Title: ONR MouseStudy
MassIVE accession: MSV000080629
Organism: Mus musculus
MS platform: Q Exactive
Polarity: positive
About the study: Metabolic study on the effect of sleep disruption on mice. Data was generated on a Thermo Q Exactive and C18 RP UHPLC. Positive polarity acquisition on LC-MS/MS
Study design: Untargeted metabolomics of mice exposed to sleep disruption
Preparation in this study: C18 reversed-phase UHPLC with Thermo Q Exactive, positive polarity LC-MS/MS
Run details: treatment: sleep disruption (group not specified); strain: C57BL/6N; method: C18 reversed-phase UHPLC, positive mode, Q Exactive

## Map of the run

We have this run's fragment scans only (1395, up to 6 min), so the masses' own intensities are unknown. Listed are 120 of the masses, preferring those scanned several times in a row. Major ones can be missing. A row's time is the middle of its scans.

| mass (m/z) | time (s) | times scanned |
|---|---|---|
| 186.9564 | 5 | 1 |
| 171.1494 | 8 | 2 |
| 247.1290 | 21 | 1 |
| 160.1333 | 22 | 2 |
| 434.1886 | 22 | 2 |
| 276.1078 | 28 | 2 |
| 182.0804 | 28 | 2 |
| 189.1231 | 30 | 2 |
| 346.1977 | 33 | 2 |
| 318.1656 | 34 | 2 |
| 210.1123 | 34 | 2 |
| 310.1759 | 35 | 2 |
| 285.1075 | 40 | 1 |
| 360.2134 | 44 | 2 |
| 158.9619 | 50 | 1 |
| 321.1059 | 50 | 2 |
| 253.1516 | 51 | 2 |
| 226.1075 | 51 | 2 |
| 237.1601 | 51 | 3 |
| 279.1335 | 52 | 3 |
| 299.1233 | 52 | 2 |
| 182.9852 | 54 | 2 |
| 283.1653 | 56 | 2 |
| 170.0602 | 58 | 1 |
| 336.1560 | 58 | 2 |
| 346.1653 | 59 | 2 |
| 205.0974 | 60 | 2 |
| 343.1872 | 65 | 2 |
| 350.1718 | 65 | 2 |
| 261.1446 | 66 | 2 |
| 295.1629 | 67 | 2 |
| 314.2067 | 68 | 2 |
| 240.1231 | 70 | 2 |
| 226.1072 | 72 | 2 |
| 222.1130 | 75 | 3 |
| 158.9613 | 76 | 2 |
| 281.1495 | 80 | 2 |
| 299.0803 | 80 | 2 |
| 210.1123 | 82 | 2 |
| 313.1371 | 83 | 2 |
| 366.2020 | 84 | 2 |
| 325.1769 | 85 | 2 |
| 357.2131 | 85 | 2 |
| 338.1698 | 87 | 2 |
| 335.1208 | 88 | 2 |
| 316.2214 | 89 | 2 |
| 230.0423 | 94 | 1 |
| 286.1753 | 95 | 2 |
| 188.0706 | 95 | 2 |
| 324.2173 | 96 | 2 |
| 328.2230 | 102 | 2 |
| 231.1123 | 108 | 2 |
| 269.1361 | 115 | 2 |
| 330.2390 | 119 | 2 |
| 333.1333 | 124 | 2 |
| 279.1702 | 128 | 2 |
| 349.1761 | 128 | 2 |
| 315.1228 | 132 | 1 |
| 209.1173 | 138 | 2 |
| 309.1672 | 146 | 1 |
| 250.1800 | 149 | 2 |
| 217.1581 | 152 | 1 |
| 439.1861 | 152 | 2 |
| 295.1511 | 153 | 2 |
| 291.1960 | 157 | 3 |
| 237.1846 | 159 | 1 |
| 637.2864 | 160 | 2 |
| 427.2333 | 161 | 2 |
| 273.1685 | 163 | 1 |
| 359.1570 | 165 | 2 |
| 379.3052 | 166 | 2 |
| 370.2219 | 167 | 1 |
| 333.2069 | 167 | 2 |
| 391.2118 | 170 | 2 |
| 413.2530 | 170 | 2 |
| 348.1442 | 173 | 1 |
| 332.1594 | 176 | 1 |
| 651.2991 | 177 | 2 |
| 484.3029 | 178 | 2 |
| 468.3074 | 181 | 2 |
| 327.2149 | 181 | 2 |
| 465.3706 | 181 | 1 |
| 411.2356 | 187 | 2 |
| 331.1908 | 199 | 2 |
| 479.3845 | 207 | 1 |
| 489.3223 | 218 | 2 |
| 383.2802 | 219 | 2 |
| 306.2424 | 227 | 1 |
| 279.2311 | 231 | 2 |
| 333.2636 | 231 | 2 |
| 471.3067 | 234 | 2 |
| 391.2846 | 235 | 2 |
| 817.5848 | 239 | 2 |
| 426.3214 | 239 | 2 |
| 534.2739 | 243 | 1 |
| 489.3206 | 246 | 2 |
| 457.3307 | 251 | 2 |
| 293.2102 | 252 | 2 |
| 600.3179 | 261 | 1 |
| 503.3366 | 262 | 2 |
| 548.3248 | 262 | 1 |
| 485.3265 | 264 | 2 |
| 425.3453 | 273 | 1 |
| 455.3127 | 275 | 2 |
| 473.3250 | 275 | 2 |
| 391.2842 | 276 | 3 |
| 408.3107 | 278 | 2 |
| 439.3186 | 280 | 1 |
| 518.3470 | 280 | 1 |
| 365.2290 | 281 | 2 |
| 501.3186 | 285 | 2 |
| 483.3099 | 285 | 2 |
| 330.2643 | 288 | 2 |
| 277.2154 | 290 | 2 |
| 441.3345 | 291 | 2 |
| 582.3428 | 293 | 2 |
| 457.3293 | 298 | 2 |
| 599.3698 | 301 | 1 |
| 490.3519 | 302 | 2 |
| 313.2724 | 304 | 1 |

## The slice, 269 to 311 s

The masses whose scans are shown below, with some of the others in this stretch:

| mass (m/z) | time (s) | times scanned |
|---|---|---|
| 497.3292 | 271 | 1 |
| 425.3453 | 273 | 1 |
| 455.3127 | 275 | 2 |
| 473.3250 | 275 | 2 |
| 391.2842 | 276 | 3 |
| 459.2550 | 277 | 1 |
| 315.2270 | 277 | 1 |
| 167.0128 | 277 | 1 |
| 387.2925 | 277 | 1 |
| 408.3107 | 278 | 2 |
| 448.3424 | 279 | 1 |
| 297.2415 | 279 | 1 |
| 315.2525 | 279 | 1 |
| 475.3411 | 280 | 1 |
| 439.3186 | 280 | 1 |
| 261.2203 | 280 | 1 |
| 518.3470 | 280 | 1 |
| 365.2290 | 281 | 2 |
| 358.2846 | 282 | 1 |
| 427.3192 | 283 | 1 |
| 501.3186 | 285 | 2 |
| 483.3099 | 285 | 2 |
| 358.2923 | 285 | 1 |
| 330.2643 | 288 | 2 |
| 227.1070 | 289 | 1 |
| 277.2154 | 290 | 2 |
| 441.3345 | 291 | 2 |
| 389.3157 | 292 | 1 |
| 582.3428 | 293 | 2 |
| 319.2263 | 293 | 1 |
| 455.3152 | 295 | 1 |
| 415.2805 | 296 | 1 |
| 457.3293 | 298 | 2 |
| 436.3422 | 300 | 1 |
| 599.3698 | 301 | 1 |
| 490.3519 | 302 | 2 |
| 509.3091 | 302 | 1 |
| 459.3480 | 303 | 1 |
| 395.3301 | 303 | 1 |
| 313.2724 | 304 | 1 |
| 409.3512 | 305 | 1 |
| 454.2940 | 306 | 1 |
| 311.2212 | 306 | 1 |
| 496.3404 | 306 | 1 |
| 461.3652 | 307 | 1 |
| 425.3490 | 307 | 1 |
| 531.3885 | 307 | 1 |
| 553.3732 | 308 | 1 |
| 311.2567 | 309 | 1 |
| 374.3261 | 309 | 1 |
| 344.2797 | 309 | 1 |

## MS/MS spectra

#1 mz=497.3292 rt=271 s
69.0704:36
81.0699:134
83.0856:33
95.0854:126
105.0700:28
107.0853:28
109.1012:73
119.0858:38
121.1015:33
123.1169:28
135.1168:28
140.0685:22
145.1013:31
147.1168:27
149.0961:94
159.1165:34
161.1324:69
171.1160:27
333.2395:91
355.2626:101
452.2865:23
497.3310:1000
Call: Low-mass fragments fit 161.1324 C12H17+, 159.1165 C12H15+, 147.1168 C11H15+, 145.1013 C11H13+, 135.1168 C10H15+, 123.1169 C9H15+, 119.0858 C9H11+, 109.1012 C8H13+, 107.0853 C8H11+, 105.0700 C8H9+, 95.0854 C7H11+, 83.0856 C6H11+, 81.0699 C6H9+, 69.0704 C5H9+. No confident formula. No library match.

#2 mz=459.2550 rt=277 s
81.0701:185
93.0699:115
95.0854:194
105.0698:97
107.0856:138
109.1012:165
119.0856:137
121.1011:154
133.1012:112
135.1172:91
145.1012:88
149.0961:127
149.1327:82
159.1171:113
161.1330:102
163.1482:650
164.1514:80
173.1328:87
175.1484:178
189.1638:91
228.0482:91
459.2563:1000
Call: Low-mass fragments fit 173.1328 C13H17+, 163.1482 C12H19+, 161.1330 C12H17+, 159.1171 C12H15+, 149.1327 C11H17+, 145.1012 C11H13+, 135.1172 C10H15+, 119.0856 C9H11+, 109.1012 C8H13+, 107.0856 C8H11+, 105.0698 C8H9+, 95.0854 C7H11+, 93.0699 C7H9+, 81.0701 C6H9+. Candidate ion formulas, none certain: C21H40NaO9+ 0.10. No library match.

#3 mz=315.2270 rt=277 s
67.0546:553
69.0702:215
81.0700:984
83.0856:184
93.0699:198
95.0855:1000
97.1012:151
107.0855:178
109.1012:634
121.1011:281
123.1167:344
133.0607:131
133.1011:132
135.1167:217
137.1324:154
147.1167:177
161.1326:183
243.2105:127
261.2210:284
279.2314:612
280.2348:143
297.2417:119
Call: Ion formula probably C19H32NaO2+. Confidence 0.72.
Assigned peaks: 67.0546 = C5H7+; 69.0702 = C5H9+; 81.0700 = C6H9+; 83.0856 = C6H11+; 93.0699 = C7H9+; 95.0855 = C7H11+; 97.1012 = C7H13+; 107.0855 = C8H11+; 109.1012 = C8H13+; 123.1167 = C9H15+; 135.1167 = C10H15+; 137.1324 = C10H17+; 147.1167 = C11H15+; 161.1326 = C12H17+; 243.2105 = C18H27+; 261.2210 = C18H29O+

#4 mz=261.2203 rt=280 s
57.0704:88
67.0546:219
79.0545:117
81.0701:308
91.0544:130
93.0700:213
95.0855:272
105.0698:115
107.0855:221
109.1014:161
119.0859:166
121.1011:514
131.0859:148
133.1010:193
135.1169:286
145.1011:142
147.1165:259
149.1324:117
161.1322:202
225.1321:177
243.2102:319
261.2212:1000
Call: Ion formula probably C18H29O+. A better scan would help confirm this. Confidence 0.78.
Assigned peaks: 57.0704 = C4H9+; 67.0546 = C5H7+; 79.0545 = C6H7+; 81.0701 = C6H9+; 91.0544 = C7H7+; 93.0700 = C7H9+; 95.0855 = C7H11+; 105.0698 = C8H9+; 107.0855 = C8H11+; 109.1014 = C8H13+; 119.0859 = C9H11+; 131.0859 = C10H11+; 135.1169 = C10H15+; 145.1011 = C11H13+; 147.1165 = C11H15+; 149.1324 = C11H17+; 161.1322 = C12H17+; 243.2102 = C18H27+; 261.2212 = C18H29O+ (precursor)

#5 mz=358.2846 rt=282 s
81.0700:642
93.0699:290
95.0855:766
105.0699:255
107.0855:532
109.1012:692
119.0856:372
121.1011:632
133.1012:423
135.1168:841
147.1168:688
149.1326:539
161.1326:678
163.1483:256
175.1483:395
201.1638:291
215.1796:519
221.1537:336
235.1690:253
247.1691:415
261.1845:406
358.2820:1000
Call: Low-mass fragments fit 163.1483 C12H19+, 161.1326 C12H17+, 149.1326 C11H17+, 147.1168 C11H15+, 135.1168 C10H15+, 119.0856 C9H11+, 109.1012 C8H13+, 107.0855 C8H11+, 105.0699 C8H9+, 95.0855 C7H11+, 93.0699 C7H9+, 81.0700 C6H9+. Candidate ion formulas, none certain: C22H36N3O+ 0.33. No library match.

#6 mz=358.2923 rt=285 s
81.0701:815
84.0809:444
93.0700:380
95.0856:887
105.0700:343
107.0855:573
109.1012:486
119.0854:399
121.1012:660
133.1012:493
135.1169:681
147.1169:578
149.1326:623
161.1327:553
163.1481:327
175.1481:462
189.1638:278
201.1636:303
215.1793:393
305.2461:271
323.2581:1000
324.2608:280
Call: Ion formula probably C20H40NO4+. A better scan would help confirm this. Confidence 0.65.
Assigned peaks: 81.0701 = C6H9+; 93.0700 = C7H9+; 95.0856 = C7H11+; 105.0700 = C8H9+; 107.0855 = C8H11+; 109.1012 = C8H13+; 119.0854 = C9H11+; 135.1169 = C10H15+; 147.1169 = C11H15+; 149.1326 = C11H17+; 161.1327 = C12H17+; 163.1481 = C12H19+; 175.1481 = C13H19+; 189.1638 = C14H21+; 305.2461 = C20H33O2+; 323.2581 = C20H35O3+

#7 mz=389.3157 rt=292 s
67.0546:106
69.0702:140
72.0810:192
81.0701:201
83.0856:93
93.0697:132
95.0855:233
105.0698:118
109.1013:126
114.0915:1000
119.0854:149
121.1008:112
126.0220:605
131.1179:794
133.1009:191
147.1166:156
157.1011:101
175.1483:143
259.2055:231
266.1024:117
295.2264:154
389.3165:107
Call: Ion formula probably C24H41N2O2+. Confidence 0.56.
Assigned peaks: 67.0546 = C5H7+; 69.0702 = C5H9+; 72.0810 = C4H10N+; 81.0701 = C6H9+; 83.0856 = C6H11+; 93.0697 = C7H9+; 95.0855 = C7H11+; 105.0698 = C8H9+; 109.1013 = C8H13+; 114.0915 = C6H12NO+; 119.0854 = C9H11+; 131.1179 = C6H15N2O+; 147.1166 = C11H15+; 157.1011 = C12H13+; 175.1483 = C13H19+; 259.2055 = C18H27O+; 389.3165 = C24H41N2O2+ (precursor)

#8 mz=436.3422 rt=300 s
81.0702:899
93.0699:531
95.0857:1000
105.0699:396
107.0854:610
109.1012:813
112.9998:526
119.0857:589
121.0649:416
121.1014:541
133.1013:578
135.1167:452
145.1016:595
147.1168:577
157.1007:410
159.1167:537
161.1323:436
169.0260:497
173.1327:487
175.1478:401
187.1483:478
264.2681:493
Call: The ion is C26H46NO4+. A better scan would help confirm this. Confidence 0.98.
Assigned peaks: 81.0702 = C6H9+; 93.0699 = C7H9+; 95.0857 = C7H11+; 105.0699 = C8H9+; 107.0854 = C8H11+; 109.1012 = C8H13+; 119.0857 = C9H11+; 121.0649 = C8H9O+; 135.1167 = C10H15+; 145.1016 = C11H13+; 147.1168 = C11H15+; 157.1007 = C12H13+; 159.1167 = C12H15+; 161.1323 = C12H17+; 173.1327 = C13H17+; 175.1478 = C13H19+; 187.1483 = C14H19+; 264.2681 = C18H34N+

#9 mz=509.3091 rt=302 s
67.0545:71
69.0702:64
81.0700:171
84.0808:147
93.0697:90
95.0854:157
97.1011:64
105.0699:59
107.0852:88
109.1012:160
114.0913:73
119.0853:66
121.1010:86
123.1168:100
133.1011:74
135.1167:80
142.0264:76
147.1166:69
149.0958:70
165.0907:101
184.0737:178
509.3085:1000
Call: Low-mass fragments fit 147.1166 C11H15+, 135.1167 C10H15+, 123.1168 C9H15+, 119.0853 C9H11+, 109.1012 C8H13+, 107.0852 C8H11+, 105.0699 C8H9+, 97.1011 C7H13+, 95.0854 C7H11+, 93.0697 C7H9+, 84.0808 C5H10N+, 81.0700 C6H9+, 69.0702 C5H9+, 67.0545 C5H7+. Possible markers: 84.0808 (lysine or pipecolate immonium). No confident formula. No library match.

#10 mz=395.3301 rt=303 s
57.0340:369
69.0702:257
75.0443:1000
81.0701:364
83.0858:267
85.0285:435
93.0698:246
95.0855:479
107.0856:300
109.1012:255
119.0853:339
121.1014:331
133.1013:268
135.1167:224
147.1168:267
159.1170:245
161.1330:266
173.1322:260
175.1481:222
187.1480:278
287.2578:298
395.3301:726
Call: The ion is C28H43O+. A better scan would help confirm this. Confidence 0.93.
Assigned peaks: 57.0340 = C3H5O+; 69.0702 = C5H9+; 81.0701 = C6H9+; 83.0858 = C6H11+; 93.0698 = C7H9+; 95.0855 = C7H11+; 107.0856 = C8H11+; 109.1012 = C8H13+; 119.0853 = C9H11+; 135.1167 = C10H15+; 147.1168 = C11H15+; 159.1170 = C12H15+; 161.1330 = C12H17+; 173.1322 = C13H17+; 175.1481 = C13H19+; 187.1480 = C14H19+; 395.3301 = C28H43O+ (precursor)

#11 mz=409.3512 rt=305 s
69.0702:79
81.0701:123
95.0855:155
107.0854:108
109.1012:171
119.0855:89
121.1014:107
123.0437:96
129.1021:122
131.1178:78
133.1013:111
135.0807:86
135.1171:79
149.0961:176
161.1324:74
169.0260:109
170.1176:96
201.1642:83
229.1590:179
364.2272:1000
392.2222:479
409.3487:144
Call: Low-mass fragments fit 161.1324 C12H17+, 135.1171 C10H15+, 119.0855 C9H11+, 109.1012 C8H13+, 107.0854 C8H11+, 95.0855 C7H11+, 81.0701 C6H9+, 69.0702 C5H9+. No confident formula. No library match.

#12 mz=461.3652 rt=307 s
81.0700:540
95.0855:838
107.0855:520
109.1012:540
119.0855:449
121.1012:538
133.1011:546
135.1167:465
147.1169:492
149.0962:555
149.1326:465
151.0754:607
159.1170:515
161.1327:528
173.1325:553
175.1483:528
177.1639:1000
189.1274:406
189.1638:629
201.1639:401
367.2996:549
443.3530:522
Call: Likely formula C29H48O4 ([M+H]+, ion C29H49O4+). Confidence 0.77.
Assigned peaks: 81.0700 = C6H9+; 95.0855 = C7H11+; 107.0855 = C8H11+; 109.1012 = C8H13+; 119.0855 = C9H11+; 135.1167 = C10H15+; 147.1169 = C11H15+; 149.0962 = C10H13O+; 149.1326 = C11H17+; 151.0754 = C9H11O2+; 159.1170 = C12H15+; 161.1327 = C12H17+; 173.1325 = C13H17+; 175.1483 = C13H19+; 177.1639 = C13H21+; 189.1274 = C13H17O+; 189.1638 = C14H21+; 201.1639 = C15H21+; 367.2996 = C26H39O+; 443.3530 = C29H47O3+

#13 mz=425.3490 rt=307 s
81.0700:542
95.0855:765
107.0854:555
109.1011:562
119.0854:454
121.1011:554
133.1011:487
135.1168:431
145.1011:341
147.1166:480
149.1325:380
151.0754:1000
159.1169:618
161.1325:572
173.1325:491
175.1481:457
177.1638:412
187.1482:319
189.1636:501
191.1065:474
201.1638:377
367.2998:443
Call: Low-mass fragments fit 173.1325 C13H17+, 161.1325 C12H17+, 159.1169 C12H15+, 149.1325 C11H17+, 147.1166 C11H15+, 145.1011 C11H13+, 135.1168 C10H15+, 119.0854 C9H11+, 109.1011 C8H13+, 107.0854 C8H11+, 95.0855 C7H11+, 81.0700 C6H9+. Candidate ion formulas, none certain: C23H45N4O3+ 0.18. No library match.

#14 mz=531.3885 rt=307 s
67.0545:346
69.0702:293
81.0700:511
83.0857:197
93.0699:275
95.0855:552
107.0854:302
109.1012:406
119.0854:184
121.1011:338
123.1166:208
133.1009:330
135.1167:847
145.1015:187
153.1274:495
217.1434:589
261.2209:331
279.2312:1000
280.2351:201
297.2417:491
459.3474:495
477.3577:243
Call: Likely formula C29H54O8 ([M+H]+, ion C29H55O8+). Confidence 0.70.
Assigned peaks: 67.0545 = C5H7+; 69.0702 = C5H9+; 81.0700 = C6H9+; 83.0857 = C6H11+; 93.0699 = C7H9+; 95.0855 = C7H11+; 107.0854 = C8H11+; 109.1012 = C8H13+; 119.0854 = C9H11+; 123.1166 = C9H15+; 135.1167 = C10H15+; 145.1015 = C11H13+; 153.1274 = C10H17O+; 217.1434 = C11H21O4+; 261.2209 = C18H29O+; 279.2312 = C18H31O2+; 297.2417 = C18H33O3+; 459.3474 = C29H47O4+; 477.3577 = C29H49O5+

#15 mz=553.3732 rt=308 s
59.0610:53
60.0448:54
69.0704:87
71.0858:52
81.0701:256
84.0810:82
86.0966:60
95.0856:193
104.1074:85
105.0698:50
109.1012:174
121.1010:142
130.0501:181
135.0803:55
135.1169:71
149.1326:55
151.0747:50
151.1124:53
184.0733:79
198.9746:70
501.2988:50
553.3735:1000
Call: Appears at about the same time as scan 14, and together they fit one molecule, C29H54O8, as [M+H]+ there and [M+Na]+ here. From this scan alone: Low-mass fragments fit 151.1124 C10H15O+, 149.1326 C11H17+, 135.1169 C10H15+, 130.0501 C5H8NO3+, 109.1012 C8H13+, 105.0698 C8H9+, 104.1074 C5H14NO+, 95.0856 C7H11+, 86.0966 C5H12N+, 84.0810 C5H10N+, 81.0701 C6H9+, 71.0858 C5H11+, 69.0704 C5H9+, 60.0448 C2H6NO+, 59.0610 C2H7N2+. Possible markers: 104.1074 (choline), 84.0810 (lysine or pipecolate immonium). No confident formula. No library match.

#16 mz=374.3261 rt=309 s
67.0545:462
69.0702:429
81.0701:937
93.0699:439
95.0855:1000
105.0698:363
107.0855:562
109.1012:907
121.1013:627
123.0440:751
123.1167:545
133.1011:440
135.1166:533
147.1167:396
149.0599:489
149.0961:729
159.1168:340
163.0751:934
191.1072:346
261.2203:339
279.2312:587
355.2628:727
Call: Likely formula C21H40O4 ([M+NH4]+, ion C21H44NO4+). Confidence 0.87.
Assigned peaks: 67.0545 = C5H7+; 69.0702 = C5H9+; 81.0701 = C6H9+; 93.0699 = C7H9+; 95.0855 = C7H11+; 105.0698 = C8H9+; 107.0855 = C8H11+; 109.1012 = C8H13+; 123.0440 = C7H7O2+; 123.1167 = C9H15+; 135.1166 = C10H15+; 147.1167 = C11H15+; 149.0961 = C10H13O+; 159.1168 = C12H15+; 261.2203 = C18H29O+; 279.2312 = C18H31O2+

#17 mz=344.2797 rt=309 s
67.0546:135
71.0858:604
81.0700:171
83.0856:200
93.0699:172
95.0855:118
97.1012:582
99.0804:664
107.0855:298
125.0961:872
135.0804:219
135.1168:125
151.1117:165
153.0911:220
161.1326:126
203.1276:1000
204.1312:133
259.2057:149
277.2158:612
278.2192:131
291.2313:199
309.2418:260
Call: Likely formula C19H34O4 ([M+NH4]+, ion C19H38NO4+). Confidence 0.90. Likely class: Fatty Acyls.
Assigned peaks: 67.0546 = C5H7+; 71.0858 = C5H11+; 81.0700 = C6H9+; 83.0856 = C6H11+; 93.0699 = C7H9+; 95.0855 = C7H11+; 97.1012 = C7H13+; 99.0804 = C6H11O+; 107.0855 = C8H11+; 125.0961 = C8H13O+; 135.0804 = C9H11O+; 135.1168 = C10H15+; 151.1117 = C10H15O+; 153.0911 = C9H13O2+; 161.1326 = C12H17+; 203.1276 = C10H19O4+; 259.2057 = C18H27O+; 277.2158 = C18H29O2+; 291.2313 = C19H31O2+; 309.2418 = C19H33O3+

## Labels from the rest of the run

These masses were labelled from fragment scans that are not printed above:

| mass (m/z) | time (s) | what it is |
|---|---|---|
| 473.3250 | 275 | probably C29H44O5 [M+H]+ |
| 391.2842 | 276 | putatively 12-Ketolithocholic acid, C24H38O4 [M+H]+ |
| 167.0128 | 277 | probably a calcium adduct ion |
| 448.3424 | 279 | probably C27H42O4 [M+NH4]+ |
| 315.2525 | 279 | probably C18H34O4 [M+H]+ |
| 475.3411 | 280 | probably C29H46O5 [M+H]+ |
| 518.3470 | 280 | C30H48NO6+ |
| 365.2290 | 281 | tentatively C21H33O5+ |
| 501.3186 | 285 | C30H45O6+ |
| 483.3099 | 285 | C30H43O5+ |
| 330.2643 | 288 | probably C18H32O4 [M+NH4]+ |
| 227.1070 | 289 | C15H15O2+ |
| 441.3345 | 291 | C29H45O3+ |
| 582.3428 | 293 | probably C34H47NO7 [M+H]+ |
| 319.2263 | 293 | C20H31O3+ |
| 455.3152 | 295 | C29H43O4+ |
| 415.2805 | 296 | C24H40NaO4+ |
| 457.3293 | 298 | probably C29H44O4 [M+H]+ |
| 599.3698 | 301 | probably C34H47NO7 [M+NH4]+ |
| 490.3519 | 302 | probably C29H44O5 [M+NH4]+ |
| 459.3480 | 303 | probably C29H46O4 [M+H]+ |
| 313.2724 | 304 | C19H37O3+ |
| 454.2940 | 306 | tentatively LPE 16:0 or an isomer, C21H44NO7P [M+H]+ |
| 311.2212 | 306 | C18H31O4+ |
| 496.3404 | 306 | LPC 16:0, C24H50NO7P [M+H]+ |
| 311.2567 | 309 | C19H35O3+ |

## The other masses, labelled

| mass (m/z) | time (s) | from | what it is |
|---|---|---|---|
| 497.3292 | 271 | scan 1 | not assigned |
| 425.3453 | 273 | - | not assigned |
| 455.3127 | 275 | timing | probably [M+H-H2O]+ of the molecule that gives 473.3250 (C29H44O5) |
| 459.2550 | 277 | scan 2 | not assigned |
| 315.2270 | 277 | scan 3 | tentatively C19H32NaO2+ |
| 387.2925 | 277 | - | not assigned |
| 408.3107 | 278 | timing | probably [M+NH4]+ of the molecule that gives 391.2842 (putatively 12-Ketolithocholic acid) |
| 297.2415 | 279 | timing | probably [M+H-H2O]+ of the molecule that gives 315.2525 (C18H34O4) |
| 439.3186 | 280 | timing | probably [M+H-2H2O]+ of the molecule that gives 475.3411 (C29H46O5) |
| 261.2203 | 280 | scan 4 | tentatively C18H29O+ |
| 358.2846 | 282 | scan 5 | not assigned |
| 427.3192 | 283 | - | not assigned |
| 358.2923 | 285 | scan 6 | tentatively C20H40NO4+ |
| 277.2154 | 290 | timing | probably [M+H-2H2O]+ of the molecule that gives 330.2643 (C18H32O4) |
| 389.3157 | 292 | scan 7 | tentatively C24H41N2O2+ |
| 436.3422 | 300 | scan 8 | probably C26H46NO4+ |
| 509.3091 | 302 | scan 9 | not assigned |
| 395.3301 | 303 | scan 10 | probably C28H43O+ |
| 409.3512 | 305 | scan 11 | not assigned |
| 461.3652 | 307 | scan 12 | probably C29H48O4 [M+H]+ |
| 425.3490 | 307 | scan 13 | not assigned |
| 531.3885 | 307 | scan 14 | probably C29H54O8 [M+H]+ |
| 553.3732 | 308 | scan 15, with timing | probably [M+Na]+ of the molecule that gives 531.3885 (C29H54O8) |
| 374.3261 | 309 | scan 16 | probably C21H40O4 [M+NH4]+ |
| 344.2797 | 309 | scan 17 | probably C19H34O4 [M+NH4]+ |

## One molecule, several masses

- At 275 s, 2 masses probably come from one molecule, C29H44O5: 473.3250 [M+H]+ and 455.3127 [M+H-H2O]+.
- At 276 s, 2 masses probably come from one molecule, putatively 12-Ketolithocholic acid (C24H38O4): 391.2842 [M+H]+ and 408.3107 [M+NH4]+.
- At 279 s, 2 masses probably come from one molecule, C18H34O4: 315.2525 [M+H]+ and 297.2415 [M+H-H2O]+.
- At 280 s, 2 masses probably come from one molecule, C29H46O5: 475.3411 [M+H]+ and 439.3186 [M+H-2H2O]+.
- At 288 s, 2 masses probably come from one molecule, C18H32O4: 330.2643 [M+NH4]+ and 277.2154 [M+H-2H2O]+.
- At 307 s, 2 masses probably come from one molecule, C29H54O8: 531.3885 [M+H]+ and 553.3732 [M+Na]+.